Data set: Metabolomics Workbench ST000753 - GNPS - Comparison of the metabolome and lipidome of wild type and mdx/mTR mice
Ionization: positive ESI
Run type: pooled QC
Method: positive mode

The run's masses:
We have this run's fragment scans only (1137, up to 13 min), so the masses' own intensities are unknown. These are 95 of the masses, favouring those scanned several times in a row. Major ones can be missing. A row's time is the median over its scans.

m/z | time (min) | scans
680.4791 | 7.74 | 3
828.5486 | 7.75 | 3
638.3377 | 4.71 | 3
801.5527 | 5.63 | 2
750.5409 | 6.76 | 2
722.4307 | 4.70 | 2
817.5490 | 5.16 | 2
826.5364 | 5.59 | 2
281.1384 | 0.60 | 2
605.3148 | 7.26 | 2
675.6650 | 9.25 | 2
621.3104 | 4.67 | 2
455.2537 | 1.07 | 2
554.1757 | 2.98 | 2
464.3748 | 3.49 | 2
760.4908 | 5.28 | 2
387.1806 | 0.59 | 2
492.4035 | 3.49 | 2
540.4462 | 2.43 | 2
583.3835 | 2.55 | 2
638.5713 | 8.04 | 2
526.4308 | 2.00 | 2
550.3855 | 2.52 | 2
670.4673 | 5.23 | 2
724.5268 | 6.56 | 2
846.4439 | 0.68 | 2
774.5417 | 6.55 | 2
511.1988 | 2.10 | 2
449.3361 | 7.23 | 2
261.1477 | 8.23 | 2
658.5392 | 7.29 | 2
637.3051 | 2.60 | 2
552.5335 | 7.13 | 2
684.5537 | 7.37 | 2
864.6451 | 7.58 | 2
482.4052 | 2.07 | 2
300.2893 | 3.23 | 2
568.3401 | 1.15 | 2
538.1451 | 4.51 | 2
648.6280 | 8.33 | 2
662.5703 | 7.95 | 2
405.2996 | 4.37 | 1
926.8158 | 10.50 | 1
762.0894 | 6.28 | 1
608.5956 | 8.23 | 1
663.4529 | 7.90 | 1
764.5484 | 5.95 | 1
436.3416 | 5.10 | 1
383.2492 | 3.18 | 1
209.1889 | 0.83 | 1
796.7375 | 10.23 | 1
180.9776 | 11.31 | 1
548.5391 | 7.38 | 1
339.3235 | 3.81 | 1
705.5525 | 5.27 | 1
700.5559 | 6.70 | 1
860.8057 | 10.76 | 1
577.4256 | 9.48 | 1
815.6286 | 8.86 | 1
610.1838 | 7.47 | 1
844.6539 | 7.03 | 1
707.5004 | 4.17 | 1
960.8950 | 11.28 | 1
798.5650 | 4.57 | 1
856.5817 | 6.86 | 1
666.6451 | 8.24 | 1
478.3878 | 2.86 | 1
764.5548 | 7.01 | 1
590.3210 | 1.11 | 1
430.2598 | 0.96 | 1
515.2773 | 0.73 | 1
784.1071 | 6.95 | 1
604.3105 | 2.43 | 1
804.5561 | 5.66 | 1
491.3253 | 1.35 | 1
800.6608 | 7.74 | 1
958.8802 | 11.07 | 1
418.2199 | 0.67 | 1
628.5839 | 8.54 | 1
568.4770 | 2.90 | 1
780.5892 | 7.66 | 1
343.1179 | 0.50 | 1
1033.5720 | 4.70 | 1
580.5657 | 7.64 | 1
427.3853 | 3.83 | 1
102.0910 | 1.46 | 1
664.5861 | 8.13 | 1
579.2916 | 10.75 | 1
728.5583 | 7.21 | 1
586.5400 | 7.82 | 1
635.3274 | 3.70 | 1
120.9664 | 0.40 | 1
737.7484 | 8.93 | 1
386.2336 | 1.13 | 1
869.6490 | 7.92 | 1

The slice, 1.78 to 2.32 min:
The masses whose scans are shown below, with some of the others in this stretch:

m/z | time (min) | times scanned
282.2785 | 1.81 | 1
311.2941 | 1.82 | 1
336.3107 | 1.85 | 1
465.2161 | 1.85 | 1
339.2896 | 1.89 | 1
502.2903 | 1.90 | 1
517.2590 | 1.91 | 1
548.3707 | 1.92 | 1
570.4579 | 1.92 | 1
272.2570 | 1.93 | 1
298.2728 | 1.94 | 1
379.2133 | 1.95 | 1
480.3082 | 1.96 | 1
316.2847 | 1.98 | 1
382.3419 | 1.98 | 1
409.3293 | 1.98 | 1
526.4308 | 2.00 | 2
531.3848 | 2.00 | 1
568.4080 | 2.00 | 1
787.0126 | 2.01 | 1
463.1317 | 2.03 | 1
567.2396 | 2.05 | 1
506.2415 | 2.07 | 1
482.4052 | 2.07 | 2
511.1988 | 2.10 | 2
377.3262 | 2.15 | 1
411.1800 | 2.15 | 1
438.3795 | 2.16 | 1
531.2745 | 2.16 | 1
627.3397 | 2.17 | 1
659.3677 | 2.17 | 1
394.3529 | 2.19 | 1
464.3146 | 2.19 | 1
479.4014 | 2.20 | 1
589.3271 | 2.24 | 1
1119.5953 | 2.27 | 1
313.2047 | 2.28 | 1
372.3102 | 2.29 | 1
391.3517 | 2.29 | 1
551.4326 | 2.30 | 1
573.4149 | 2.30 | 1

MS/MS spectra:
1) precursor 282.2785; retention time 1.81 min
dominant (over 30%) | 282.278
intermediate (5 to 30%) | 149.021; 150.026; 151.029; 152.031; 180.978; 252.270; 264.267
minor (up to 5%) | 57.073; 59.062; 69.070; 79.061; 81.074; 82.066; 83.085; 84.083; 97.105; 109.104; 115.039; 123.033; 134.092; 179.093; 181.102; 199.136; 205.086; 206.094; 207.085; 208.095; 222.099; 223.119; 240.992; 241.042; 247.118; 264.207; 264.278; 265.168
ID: Best ion formula, uncertain: C18H36NO+.

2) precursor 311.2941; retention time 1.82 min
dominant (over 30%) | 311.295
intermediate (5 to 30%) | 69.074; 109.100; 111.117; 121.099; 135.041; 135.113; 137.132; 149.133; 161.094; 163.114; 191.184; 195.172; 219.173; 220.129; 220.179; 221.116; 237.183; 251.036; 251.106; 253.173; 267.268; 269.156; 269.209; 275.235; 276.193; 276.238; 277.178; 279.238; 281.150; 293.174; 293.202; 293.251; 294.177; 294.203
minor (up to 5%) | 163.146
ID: Best ion formula, uncertain: C20H39O2+.

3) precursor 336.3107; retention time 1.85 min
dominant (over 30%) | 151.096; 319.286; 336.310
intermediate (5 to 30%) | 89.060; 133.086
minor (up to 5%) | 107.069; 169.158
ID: [M+NH4]+ of C18H38O4; probably Triethylene Glycol Monododecyl Ether, CCCCCCCCCCCCOCCOCCOCCO or a near isomer. Class: Organooxygen compounds.
Assigned peaks:
m/z 151.096 C6H15O4+
m/z 336.310 precursor

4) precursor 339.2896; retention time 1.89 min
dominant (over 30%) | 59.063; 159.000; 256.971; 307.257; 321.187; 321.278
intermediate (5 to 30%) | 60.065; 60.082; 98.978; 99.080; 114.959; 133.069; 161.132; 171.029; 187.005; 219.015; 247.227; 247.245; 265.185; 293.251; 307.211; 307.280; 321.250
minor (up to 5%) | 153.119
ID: Best ion formula, uncertain: C21H39O3+.

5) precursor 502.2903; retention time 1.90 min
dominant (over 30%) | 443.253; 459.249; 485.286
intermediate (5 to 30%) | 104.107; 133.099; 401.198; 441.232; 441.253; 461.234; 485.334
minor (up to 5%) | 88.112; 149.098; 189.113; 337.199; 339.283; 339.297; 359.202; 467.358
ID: A weak lead: LPE 18:1, C23H46NO7P, [M+Na]+.
Assigned peaks:
m/z 88.112 C5H14N+
m/z 104.107 C5H14NO+
m/z 189.113 C9H17O4+
m/z 459.249 C21H41NaO7P+ loss of C2H5N

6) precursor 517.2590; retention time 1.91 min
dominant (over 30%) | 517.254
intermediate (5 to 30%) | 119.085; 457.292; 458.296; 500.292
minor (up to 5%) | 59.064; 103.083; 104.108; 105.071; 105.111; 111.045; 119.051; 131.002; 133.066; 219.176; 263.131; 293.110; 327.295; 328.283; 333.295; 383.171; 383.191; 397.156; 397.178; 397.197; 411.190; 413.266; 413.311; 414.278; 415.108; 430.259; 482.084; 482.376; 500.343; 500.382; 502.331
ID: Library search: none. No confident formula. Small ions: 119.085 C9H11+, 105.071 C8H9+, 104.108 C5H14NO+.

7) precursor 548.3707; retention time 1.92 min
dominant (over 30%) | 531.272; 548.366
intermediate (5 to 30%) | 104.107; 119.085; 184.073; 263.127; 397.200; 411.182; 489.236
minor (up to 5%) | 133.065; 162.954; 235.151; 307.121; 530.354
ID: The ion is C28H55NO7P+.

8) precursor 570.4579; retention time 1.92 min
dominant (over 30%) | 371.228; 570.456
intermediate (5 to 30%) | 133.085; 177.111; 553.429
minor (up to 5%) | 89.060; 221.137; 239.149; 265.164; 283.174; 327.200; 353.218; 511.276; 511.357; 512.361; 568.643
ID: C29H64NO9+; most likely C29H60O9 as [M+NH4]+. No structure assigned. Class: Organooxygen compounds.
Assigned peaks:
m/z 89.060 C4H9O2+
m/z 133.085 C6H13O3+
m/z 177.111 C8H17O4+
m/z 221.137 C10H21O5+
m/z 327.200 C14H31O8+
m/z 371.228 C16H35O9+
m/z 553.429 C29H61O9+ loss of NH3
m/z 570.456 precursor
Ranked candidates for C29H60O9 [M+NH4]+:
0.23 CCCCCCCCCCCC(C)OCCOCCOCCOCCOCCOCCOCCOCCO
0.06 CCCCCCCCCCCCCOCCOCCOCCOCCOCCOCCOCCOCCO
0.03 CCCCCCC(CCCCCC)OCCOCCOCCOCCOCCOCCOCCOCCO (in silico)
0.68 other

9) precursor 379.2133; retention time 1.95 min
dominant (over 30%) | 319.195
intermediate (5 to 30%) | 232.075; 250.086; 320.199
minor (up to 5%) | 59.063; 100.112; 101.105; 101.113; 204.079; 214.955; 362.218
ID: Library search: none. Ranked ion formulas (unconfirmed): C22H27N4O2+, score 0.58. Top candidate: [M+H]+ of C22H26N4O2. Under C22H27N4O2+: assigned ions: 250.086 C16H12NO2+, 232.075 C16H10NO+.

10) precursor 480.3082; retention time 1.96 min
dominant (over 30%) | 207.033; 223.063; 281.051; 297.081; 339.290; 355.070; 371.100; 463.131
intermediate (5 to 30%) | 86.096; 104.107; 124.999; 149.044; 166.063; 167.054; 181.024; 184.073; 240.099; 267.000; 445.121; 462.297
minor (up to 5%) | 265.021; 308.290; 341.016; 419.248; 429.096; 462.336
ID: Appears at about the same time as scan 5, and together they fit one molecule, C23H46NO7P, as [M+Na]+ there and [M+H]+ here. The ion is then C23H47NO7P+.
Assigned peaks:
m/z 86.096 C5H12N+
m/z 104.107 C5H14NO+
m/z 124.999 C2H6O4P+
m/z 166.063 C5H13NO3P+
m/z 184.073 C5H15NO4P+
m/z 240.099 C8H19NO5P+
m/z 339.290 C21H39O3+
m/z 462.297 C23H45NO6P+ loss of H2O

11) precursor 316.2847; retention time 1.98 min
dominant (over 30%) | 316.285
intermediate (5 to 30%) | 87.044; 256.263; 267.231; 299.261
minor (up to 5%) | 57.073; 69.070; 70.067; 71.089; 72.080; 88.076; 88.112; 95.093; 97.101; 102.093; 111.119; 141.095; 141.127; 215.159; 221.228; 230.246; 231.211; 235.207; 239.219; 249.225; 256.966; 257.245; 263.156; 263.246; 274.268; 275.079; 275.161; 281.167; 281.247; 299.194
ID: The ion is C18H38NO3+.
Assigned peaks:
m/z 87.044 C4H7O2+
m/z 88.076 C4H10NO+
m/z 97.101 C7H13+
m/z 221.228 C16H29+
m/z 231.211 C17H27+
m/z 235.207 C16H27O+
m/z 256.263 C16H34NO+ loss of C2H4O2
m/z 267.231 C17H31O2+
m/z 281.247 C18H33O2+ loss of H2O + NH3
m/z 316.285 precursor
Ranked candidates for C18H37NO3 [M+H]+:
0.26 2-[dodecyl(2-hydroxyethyl)amino]ethyl acetate, CCCCCCCCCCCCN(CCO)CCOC(C)=O
0.74 other

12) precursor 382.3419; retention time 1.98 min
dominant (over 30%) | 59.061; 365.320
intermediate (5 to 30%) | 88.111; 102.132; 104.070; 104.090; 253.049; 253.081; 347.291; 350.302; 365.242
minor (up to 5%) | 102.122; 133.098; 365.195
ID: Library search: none. No confident formula. Small ions: 104.070 C4H10NO2+, 88.111 C5H14N+, 59.061 C2H7N2+.

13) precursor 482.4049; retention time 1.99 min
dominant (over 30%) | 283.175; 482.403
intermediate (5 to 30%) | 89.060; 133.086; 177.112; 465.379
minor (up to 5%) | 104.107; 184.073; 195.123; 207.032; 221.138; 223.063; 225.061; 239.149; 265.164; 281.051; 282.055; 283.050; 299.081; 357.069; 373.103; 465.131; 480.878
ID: C25H56NO7+; most likely C25H52O7 as [M+NH4]+. No structure assigned. Class: Organooxygen compounds.
Assigned peaks:
m/z 283.175 C12H27O7+
m/z 465.379 C25H53O7+ loss of NH3
m/z 482.403 precursor
Ranked candidates for C25H52O7 [M+NH4]+:
0.22 CCCCCCCCCCCCCOCCOCCOCCOCCOCCOCCO
0.10 CCCCCCCCCCCC(C)OCCOCCOCCOCCOCCOCCO (in silico)
0.68 other

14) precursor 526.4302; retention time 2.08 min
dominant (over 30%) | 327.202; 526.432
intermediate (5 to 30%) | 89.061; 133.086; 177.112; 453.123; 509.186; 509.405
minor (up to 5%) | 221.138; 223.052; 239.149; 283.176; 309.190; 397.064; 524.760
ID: C27H60NO8+; most likely C27H56O8 as [M+NH4]+. No structure assigned. Class: Organooxygen compounds.
Assigned peaks:
m/z 283.176 C12H27O7+
m/z 327.202 C14H31O8+
m/z 509.405 C27H57O8+ loss of NH3
m/z 526.432 precursor

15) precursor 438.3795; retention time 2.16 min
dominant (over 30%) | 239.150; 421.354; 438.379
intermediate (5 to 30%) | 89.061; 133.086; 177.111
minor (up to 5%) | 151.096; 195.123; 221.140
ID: C23H52NO6+; most likely C23H48O6 as [M+NH4]+. No structure assigned.
Assigned peaks:
m/z 239.150 C10H23O6+
m/z 421.354 C23H49O6+ loss of NH3
m/z 438.379 precursor
Ranked candidates for C23H48O6 [M+NH4]+:
0.20 2-[2-[2-[2-(2-tridecoxyethoxy)ethoxy]ethoxy]ethoxy]ethanol, CCCCCCCCCCCCCOCCOCCOCCOCCOCCO
0.08 CCCCCCCCCCCC(C)OCCOCCOCCOCCOCCO (in silico)
0.03 CC(C)CC(C)CCCC(C)CCOCCOCCOCCOCCOCCO
0.69 other

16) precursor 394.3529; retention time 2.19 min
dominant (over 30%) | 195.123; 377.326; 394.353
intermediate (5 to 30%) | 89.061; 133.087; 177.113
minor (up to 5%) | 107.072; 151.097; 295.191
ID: C21H48NO5+; most likely C21H44O5 as [M+NH4]+. No structure assigned. Class: Organooxygen compounds.
Assigned peaks:
m/z 195.123 C8H19O5+
m/z 377.326 C21H45O5+ loss of NH3
m/z 394.353 precursor
Ranked candidates for C21H44O5 [M+NH4]+:
0.26 2-[2-[2-(2-tridecoxyethoxy)ethoxy]ethoxy]ethanol, CCCCCCCCCCCCCOCCOCCOCCOCCO
0.03 2-[2-[2-[2-(11-methyldodecoxy)ethoxy]ethoxy]ethoxy]ethanol, CC(C)CCCCCCCCCCOCCOCCOCCOCCO
0.71 other

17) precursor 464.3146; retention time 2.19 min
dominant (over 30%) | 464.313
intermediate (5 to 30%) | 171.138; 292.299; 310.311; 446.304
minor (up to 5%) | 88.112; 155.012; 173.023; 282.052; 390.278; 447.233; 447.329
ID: Lipid LPE O-18:2 (C23H46NO6P, [M+H]+); chains and positions are not fixed.
Assigned peaks:
m/z 88.112 C5H14N+
m/z 171.138 C10H19O2+
m/z 292.299 C20H38N+
m/z 310.311 C20H40NO+
m/z 390.278 C20H41NO4P+ loss of C3H6O2
m/z 446.304 C23H45NO5P+ loss of H2O
m/z 464.313 precursor

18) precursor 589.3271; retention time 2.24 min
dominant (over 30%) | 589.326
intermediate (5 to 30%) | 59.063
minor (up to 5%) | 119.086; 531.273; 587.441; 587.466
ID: Best ion formula, uncertain: C35H45N2O6+. Another ion of the same compound would help confirm this.

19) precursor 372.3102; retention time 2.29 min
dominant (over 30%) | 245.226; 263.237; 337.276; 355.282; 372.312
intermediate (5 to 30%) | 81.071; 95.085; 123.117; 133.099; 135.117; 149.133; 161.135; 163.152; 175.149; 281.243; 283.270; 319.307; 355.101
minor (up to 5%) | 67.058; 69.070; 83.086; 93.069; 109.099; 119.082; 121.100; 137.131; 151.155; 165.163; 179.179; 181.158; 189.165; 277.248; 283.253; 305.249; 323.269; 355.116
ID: Lipid MG 18:2 (C21H38O4, [M+NH4]+); chains and positions are not fixed.
Assigned peaks:
m/z 83.086 C6H11+
m/z 95.085 C7H11+
m/z 121.100 C9H13+
m/z 123.117 C9H15+
m/z 135.117 C10H15+
m/z 165.163 C12H21+
m/z 175.149 C13H19+
m/z 245.226 C18H29+
m/z 263.237 C18H31O+
m/z 305.249 C20H33O2+
m/z 355.282 C21H39O4+ loss of NH3
m/z 372.312 precursor

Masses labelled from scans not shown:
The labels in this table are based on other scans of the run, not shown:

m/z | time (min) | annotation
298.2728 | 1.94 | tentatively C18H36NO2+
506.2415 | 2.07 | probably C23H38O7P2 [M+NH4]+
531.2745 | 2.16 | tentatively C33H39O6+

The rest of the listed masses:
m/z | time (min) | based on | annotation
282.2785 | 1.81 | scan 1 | tentatively C18H36NO+
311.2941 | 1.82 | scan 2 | tentatively C20H39O2+
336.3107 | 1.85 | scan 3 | likely Triethylene Glycol Monododecyl Ether or an isomer, C18H38O4 [M+NH4]+, usually a lab contaminant
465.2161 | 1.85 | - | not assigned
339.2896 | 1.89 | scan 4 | tentatively C21H39O3+
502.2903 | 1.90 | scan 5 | tentatively LPE 18:1, C23H46NO7P [M+Na]+
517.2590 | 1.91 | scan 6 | not assigned
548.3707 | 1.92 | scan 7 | probably C28H55NO7P+
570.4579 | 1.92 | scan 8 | probably C29H60O9 [M+NH4]+, in a PEG-type series, so probably a contaminant
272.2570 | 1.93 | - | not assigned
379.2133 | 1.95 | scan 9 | not assigned
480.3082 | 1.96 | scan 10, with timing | probably [M+H]+ of the molecule that gives 502.2903 (tentatively LPE 18:1)
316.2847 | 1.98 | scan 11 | C18H38NO3+
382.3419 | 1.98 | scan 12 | not assigned
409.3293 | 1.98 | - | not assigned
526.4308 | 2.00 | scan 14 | probably C27H56O8 [M+NH4]+, in a PEG-type series, so probably a contaminant
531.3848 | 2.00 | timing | probably [M+Na]+ of the molecule that gives 526.4308 (C27H56O8), in a PEG-type series, so probably a contaminant
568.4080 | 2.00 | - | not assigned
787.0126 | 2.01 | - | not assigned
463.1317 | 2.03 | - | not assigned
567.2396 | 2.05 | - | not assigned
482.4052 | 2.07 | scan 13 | probably C25H52O7 [M+NH4]+, in a PEG-type series, so probably a contaminant
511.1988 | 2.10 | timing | probably [M+Na]+ of the molecule that gives 506.2415 (C23H38O7P2)
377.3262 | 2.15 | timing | probably [M+H]+ of the molecule that gives 394.3529 (C21H44O5), in a PEG-type series, so probably a contaminant
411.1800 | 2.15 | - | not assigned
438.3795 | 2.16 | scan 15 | probably C23H48O6 [M+NH4]+, in a PEG-type series, so probably a contaminant
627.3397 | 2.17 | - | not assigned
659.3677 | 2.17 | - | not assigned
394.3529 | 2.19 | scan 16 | probably C21H44O5 [M+NH4]+, in a PEG-type series, so probably a contaminant
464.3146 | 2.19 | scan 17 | LPE O-18:2, C23H46NO6P [M+H]+
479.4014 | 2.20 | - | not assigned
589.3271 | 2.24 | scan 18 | tentatively C35H45N2O6+
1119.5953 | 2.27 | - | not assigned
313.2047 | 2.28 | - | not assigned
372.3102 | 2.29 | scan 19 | MG 18:2, C21H38O4 [M+NH4]+
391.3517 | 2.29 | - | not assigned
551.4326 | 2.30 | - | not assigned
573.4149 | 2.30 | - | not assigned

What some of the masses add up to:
- At 1.90 min, 2 masses probably come from one molecule, tentatively LPE 18:1 (C23H46NO7P): 502.2903 [M+Na]+ and 480.3082 [M+H]+.
- At 2.00 min, 2 masses probably come from one molecule, C27H56O8, in a PEG-type series, so probably a contaminant: 526.4308 [M+NH4]+ and 531.3848 [M+Na]+.
- At 2.07 min, 2 masses probably come from one molecule, C23H38O7P2: 506.2415 [M+NH4]+ and 511.1988 [M+Na]+.
- At 2.19 min, 2 masses probably come from one molecule, C21H44O5, in a PEG-type series, so probably a contaminant: 394.3529 [M+NH4]+ and 377.3262 [M+H]+.